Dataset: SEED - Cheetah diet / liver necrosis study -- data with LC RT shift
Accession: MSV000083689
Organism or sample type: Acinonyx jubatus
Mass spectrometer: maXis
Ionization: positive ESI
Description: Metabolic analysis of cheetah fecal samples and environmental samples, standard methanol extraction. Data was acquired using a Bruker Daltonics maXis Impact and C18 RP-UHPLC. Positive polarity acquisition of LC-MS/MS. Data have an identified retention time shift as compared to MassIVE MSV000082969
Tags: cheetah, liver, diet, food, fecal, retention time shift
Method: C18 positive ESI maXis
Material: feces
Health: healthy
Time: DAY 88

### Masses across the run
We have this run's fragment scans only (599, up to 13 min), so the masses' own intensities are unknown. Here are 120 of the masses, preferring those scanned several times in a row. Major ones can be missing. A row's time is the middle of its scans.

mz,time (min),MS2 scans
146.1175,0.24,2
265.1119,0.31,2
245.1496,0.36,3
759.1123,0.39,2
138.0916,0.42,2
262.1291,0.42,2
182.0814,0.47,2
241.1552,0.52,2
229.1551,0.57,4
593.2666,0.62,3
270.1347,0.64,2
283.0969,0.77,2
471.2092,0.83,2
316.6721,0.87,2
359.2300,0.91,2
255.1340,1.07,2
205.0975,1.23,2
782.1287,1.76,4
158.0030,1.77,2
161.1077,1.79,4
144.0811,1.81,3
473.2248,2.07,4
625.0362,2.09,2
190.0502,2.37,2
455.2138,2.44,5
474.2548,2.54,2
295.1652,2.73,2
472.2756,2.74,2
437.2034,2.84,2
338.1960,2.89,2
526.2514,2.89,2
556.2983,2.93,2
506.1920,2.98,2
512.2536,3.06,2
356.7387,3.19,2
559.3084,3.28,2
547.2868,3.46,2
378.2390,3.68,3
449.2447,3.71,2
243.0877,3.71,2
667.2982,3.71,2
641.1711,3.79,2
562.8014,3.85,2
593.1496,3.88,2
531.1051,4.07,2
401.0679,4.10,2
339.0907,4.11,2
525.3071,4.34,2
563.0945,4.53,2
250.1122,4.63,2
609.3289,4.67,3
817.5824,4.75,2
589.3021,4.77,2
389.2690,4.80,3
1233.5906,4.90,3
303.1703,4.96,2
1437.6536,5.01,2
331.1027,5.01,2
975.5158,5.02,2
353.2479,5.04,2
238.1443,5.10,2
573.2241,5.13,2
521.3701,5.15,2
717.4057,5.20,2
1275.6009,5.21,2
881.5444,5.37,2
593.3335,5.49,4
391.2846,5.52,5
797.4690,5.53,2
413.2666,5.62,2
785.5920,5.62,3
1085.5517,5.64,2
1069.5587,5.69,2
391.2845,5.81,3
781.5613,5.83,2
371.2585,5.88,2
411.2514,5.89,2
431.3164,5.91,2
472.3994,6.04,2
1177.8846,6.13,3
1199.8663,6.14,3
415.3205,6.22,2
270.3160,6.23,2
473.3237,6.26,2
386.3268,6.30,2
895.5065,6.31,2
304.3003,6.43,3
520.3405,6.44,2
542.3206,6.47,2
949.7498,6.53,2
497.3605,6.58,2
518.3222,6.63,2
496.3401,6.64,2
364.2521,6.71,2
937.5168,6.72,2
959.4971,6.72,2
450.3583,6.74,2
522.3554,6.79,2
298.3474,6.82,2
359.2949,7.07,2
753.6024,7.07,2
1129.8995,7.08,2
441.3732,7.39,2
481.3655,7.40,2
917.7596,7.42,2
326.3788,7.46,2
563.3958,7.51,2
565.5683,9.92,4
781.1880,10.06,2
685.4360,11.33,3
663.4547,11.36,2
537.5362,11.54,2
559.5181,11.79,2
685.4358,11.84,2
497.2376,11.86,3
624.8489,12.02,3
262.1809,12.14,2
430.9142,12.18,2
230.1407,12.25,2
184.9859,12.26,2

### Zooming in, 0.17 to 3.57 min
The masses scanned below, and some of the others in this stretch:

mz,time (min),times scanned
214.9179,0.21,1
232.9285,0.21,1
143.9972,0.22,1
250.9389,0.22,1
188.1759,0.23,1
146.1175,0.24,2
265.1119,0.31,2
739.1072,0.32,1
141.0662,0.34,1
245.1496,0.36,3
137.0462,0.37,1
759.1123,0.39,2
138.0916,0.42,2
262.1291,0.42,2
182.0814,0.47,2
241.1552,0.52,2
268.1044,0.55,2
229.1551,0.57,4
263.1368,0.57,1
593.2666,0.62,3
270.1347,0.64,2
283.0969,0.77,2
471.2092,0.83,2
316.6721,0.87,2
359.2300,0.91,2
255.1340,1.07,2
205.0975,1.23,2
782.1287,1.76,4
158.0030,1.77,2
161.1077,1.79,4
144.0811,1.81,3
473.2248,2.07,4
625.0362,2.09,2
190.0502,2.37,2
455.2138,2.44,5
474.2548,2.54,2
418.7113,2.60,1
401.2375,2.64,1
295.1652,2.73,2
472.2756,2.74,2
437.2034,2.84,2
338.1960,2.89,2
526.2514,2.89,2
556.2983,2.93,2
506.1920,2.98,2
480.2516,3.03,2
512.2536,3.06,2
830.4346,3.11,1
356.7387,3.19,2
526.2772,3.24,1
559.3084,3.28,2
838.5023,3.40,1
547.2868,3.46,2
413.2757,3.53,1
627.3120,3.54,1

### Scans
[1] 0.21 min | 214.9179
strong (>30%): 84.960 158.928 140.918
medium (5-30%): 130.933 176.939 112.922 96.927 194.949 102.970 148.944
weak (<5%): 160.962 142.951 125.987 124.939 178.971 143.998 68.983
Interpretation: Likely inorganic or metal-containing ion.

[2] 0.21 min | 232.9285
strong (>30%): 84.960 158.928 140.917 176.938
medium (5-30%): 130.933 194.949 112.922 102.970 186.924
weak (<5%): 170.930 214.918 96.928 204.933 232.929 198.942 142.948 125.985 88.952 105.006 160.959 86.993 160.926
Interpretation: Likely inorganic or metal-containing ion.

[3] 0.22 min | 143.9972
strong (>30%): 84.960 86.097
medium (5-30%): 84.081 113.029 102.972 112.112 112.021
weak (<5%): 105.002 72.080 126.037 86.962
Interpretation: No confident formula. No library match.

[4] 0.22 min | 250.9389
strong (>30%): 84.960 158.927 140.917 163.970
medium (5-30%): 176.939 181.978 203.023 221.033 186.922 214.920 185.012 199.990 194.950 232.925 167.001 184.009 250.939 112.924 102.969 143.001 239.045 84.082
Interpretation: Likely inorganic or metal-containing ion.

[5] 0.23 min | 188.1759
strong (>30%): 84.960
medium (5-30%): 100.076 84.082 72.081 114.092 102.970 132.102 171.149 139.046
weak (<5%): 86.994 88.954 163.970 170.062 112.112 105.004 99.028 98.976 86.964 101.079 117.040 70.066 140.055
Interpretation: The ion is C9H22N3O+. Much of the strong signal is not assigned to this ion.

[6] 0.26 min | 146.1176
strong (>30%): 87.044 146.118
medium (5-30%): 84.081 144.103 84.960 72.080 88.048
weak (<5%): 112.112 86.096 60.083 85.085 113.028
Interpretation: [M]+ of C7H16NO2; best candidate, uncertain: Acetylcholine, CC(=O)OCC[N+](C)(C)C.
Ranked candidates for C7H16NO2 [M]+:
Acetylcholine, CC(=O)OCC[N+](C)(C)C 56%
Deoxycarnitine, C[N+](C)(C)CCCC(=O)O 9%
not listed 35%
Peaks:
72.080 = C4H10N+ loss of C3H6O2
84.081 = C5H10N+ loss of C2H6O2
87.044 = C4H7O2+ loss of C3H9N
146.118 = precursor

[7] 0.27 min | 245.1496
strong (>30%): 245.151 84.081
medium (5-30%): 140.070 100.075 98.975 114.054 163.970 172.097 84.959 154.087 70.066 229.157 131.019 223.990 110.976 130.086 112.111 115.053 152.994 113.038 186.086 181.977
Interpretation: Tentative composition C11H21N2O4+.

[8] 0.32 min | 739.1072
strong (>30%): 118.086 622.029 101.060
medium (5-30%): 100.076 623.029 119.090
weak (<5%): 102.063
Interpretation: Small ions: 118.086 C5H12NO2+, 101.060 C5H9O2+, 100.076 C5H10NO+. No confident formula. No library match.

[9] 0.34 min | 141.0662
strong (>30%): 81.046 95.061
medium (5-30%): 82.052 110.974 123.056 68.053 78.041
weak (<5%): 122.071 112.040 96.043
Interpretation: [M+H]+ of C6H8N2O2, probably imidazole propionate, O=C(O)CCc1c[nH]cn1. Class: Azoles.
Ranked candidates for C6H8N2O2 [M+H]+:
imidazole propionate, O=C(O)CCc1c[nH]cn1 70%
not listed 30%
Peaks:
81.046 = C4H5N2+ (piece *Cc1c[nH]cn1)
95.061 = C5H7N2+ loss of CH2O2
123.056 = C6H7N2O+ loss of H2O

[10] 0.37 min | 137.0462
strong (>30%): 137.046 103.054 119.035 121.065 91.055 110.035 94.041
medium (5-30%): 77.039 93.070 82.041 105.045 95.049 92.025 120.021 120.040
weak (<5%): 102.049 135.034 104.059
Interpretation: [M+H]+ of C5H4N4O, probably Hypoxanthine, Oc1ncnc2nc[nH]c12.

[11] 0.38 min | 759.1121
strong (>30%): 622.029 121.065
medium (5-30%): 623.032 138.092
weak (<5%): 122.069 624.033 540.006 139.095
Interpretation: Small ions: 138.092 C8H12NO+, 121.065 C8H9O+. No confident formula. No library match.

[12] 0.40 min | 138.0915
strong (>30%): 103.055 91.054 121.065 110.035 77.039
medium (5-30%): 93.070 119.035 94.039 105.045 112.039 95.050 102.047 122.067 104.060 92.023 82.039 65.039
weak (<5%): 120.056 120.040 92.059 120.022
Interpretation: The ion is C8H12NO+. Class: Benzene and substituted derivatives. This scan alone may not settle the call.
Peaks:
65.039 = C5H5+ loss of C3H7NO
77.039 = C6H5+ loss of C2H7NO
91.054 = C7H7+ loss of CH5NO
93.070 = C7H9+ loss of CH3NO
103.055 = C8H7+ loss of H2O + NH3
121.065 = C8H9O+ loss of NH3

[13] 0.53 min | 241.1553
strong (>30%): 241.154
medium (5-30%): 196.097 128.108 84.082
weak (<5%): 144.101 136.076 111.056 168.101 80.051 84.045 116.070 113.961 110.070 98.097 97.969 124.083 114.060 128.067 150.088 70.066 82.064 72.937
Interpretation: The ion is C12H21N2O3+. This scan alone may not settle the call.
Peaks:
70.066 = C4H8N+
82.064 = C5H8N+
84.045 = C4H6NO+
84.082 = C5H10N+
98.097 = C6H12N+
111.056 = C5H7N2O+
128.108 = C7H14NO+
136.076 = C8H10NO+
196.097 = C10H14NO3+ loss of C2H7N
241.154 = precursor

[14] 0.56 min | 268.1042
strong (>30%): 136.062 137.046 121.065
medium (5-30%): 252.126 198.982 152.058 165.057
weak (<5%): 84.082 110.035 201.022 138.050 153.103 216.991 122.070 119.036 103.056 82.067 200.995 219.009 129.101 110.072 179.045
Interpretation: [M+H]+ of C10H13N5O4; a weak lead is Adenosine, Nc1ncnc2c1ncn2C1OC(CO)C(O)C1O or something close to it. Class: Purine nucleosides.
Ranked candidates for C10H13N5O4 [M+H]+:
Adenosine, Nc1ncnc2c1ncn2C1OC(CO)C(O)C1O 37%
not listed 63%
Peaks:
84.082 = C5H10N+
110.035 = C4H4N3O+
136.062 = C5H6N5+
137.046 = C5H5N4O+
153.103 = C8H13N2O+

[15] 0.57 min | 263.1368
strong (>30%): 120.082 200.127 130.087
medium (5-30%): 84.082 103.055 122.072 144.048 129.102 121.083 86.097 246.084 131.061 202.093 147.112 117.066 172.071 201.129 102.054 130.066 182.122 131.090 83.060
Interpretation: The ion is C12H20N2NaO3+. This ion alone may not settle the call.

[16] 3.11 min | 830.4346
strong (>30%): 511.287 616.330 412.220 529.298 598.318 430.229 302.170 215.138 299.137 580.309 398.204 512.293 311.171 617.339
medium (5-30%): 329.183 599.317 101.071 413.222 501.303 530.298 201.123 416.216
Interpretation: Small ions: 101.071 C4H9N2O+. No confident formula. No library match.

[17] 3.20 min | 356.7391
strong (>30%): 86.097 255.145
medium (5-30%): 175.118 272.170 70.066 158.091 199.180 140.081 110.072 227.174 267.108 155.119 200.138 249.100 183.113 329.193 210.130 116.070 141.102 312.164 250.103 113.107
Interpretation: Small ions: 155.119 C8H15N2O+, 110.072 C5H8N3+, 86.097 C5H12N+, 70.066 C4H8N+. No confident formula. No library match.

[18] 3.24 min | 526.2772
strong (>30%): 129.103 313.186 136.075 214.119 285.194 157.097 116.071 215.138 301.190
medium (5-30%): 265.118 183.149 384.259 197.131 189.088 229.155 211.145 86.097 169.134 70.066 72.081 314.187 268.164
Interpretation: Small ions: 157.097 C7H13N2O2+, 136.075 C8H10NO+, 129.103 C6H13N2O+, 116.071 C5H10NO2+, 72.081 C4H10N+, 70.066 C4H8N+. No confident formula. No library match.

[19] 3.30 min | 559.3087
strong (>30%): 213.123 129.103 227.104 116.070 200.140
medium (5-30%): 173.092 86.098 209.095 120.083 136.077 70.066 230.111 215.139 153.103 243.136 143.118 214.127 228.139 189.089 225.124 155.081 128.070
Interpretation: Ion C24H43N6O9+, likely [M+H]+ of C24H42N6O9; structure open. This scan alone may not settle the call.
Peaks:
70.066 = C4H8N+
116.070 = C5H10NO2+
128.070 = C6H10NO2+
129.103 = C6H13N2O+
136.077 = C8H10NO+
143.118 = C7H15N2O+
153.103 = C8H13N2O+
173.092 = C7H13N2O3+
189.089 = C8H9N6+
200.140 = C9H18N3O2+
209.095 = C13H11N3+•
213.123 = C10H17N2O3+
215.139 = C10H19N2O3+
225.124 = C11H17N2O3+
227.104 = C11H11N6+
228.139 = C15H18NO+
243.136 = C12H15N6+

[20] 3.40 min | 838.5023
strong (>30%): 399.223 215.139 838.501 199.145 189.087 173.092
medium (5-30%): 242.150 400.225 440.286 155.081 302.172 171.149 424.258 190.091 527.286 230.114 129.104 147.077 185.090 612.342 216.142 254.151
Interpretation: Small ions: 173.092 C7H13N2O3+, 171.149 C9H19N2O+, 155.081 C7H11N2O2+, 147.077 C5H11N2O3+. No confident formula. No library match.

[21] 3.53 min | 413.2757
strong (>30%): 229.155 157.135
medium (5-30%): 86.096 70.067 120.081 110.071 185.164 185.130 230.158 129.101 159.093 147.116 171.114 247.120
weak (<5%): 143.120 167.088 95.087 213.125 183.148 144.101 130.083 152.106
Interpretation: Ion C20H37N4O5+, likely [M+H]+ of C20H36N4O5; structure open. Class: Polypeptides. This scan alone may not settle the call.
Peaks:
86.096 = C5H12N+
110.071 = C5H8N3+
120.081 = C8H10N+
129.101 = C6H13N2O+
152.106 = C9H14NO+
157.135 = C8H17N2O+
185.130 = C9H17N2O2+
229.155 = C11H21N2O3+

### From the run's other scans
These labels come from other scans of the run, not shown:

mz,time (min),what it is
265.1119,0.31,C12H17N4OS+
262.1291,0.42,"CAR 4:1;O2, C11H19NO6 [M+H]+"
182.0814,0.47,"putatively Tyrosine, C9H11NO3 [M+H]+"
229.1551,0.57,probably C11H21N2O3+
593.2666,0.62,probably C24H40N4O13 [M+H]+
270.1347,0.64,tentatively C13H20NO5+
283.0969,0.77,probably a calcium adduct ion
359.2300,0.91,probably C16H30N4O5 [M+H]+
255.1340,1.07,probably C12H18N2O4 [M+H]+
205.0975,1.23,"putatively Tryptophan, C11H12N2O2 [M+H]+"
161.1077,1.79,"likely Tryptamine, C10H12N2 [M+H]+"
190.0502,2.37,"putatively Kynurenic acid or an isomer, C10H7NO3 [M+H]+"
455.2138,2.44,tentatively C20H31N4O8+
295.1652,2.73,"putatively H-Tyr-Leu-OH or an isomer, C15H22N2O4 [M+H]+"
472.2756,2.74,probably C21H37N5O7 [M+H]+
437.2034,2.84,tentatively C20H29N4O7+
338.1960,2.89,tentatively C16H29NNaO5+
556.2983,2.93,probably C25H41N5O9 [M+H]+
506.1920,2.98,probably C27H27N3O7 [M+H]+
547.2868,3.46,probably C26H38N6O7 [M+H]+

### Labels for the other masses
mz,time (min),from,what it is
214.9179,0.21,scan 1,probably an inorganic or metal-containing ion
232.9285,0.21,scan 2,probably an inorganic or metal-containing ion
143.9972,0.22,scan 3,no label
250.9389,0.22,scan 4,probably an inorganic or metal-containing ion
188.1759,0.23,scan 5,probably C9H22N3O+ (the spectrum may be mixed)
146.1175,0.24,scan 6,"tentatively Acetylcholine, C7H16NO2 [M]+"
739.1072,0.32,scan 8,no label
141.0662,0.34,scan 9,"likely imidazole propionate, C6H8N2O2 [M+H]+"
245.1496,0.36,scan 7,tentatively C11H21N2O4+
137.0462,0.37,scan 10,"likely Hypoxanthine, C5H4N4O [M+H]+"
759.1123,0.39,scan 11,no label
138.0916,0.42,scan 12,probably C8H12NO+
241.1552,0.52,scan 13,probably C12H21N2O3+
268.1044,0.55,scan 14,"tentatively Adenosine or an isomer, C10H13N5O4 [M+H]+"
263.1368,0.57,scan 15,probably C12H20N2NaO3+
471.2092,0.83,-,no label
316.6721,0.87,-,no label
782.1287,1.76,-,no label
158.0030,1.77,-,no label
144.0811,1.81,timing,probably [M+H-NH3]+ of the molecule that gives 161.1077 (likely Tryptamine)
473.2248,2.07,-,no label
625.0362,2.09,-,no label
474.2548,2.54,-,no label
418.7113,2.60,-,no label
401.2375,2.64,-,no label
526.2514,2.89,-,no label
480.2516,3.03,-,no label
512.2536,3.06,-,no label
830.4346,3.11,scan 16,no label
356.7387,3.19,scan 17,no label
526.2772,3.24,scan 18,no label
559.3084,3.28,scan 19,probably C24H42N6O9 [M+H]+
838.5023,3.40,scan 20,no label
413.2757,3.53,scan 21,probably C20H36N4O5 [M+H]+
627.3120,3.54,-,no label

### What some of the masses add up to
- At 1.79 min, 2 masses probably come from one molecule, likely Tryptamine (C10H12N2): 161.1077 [M+H]+ and 144.0811 [M+H-NH3]+.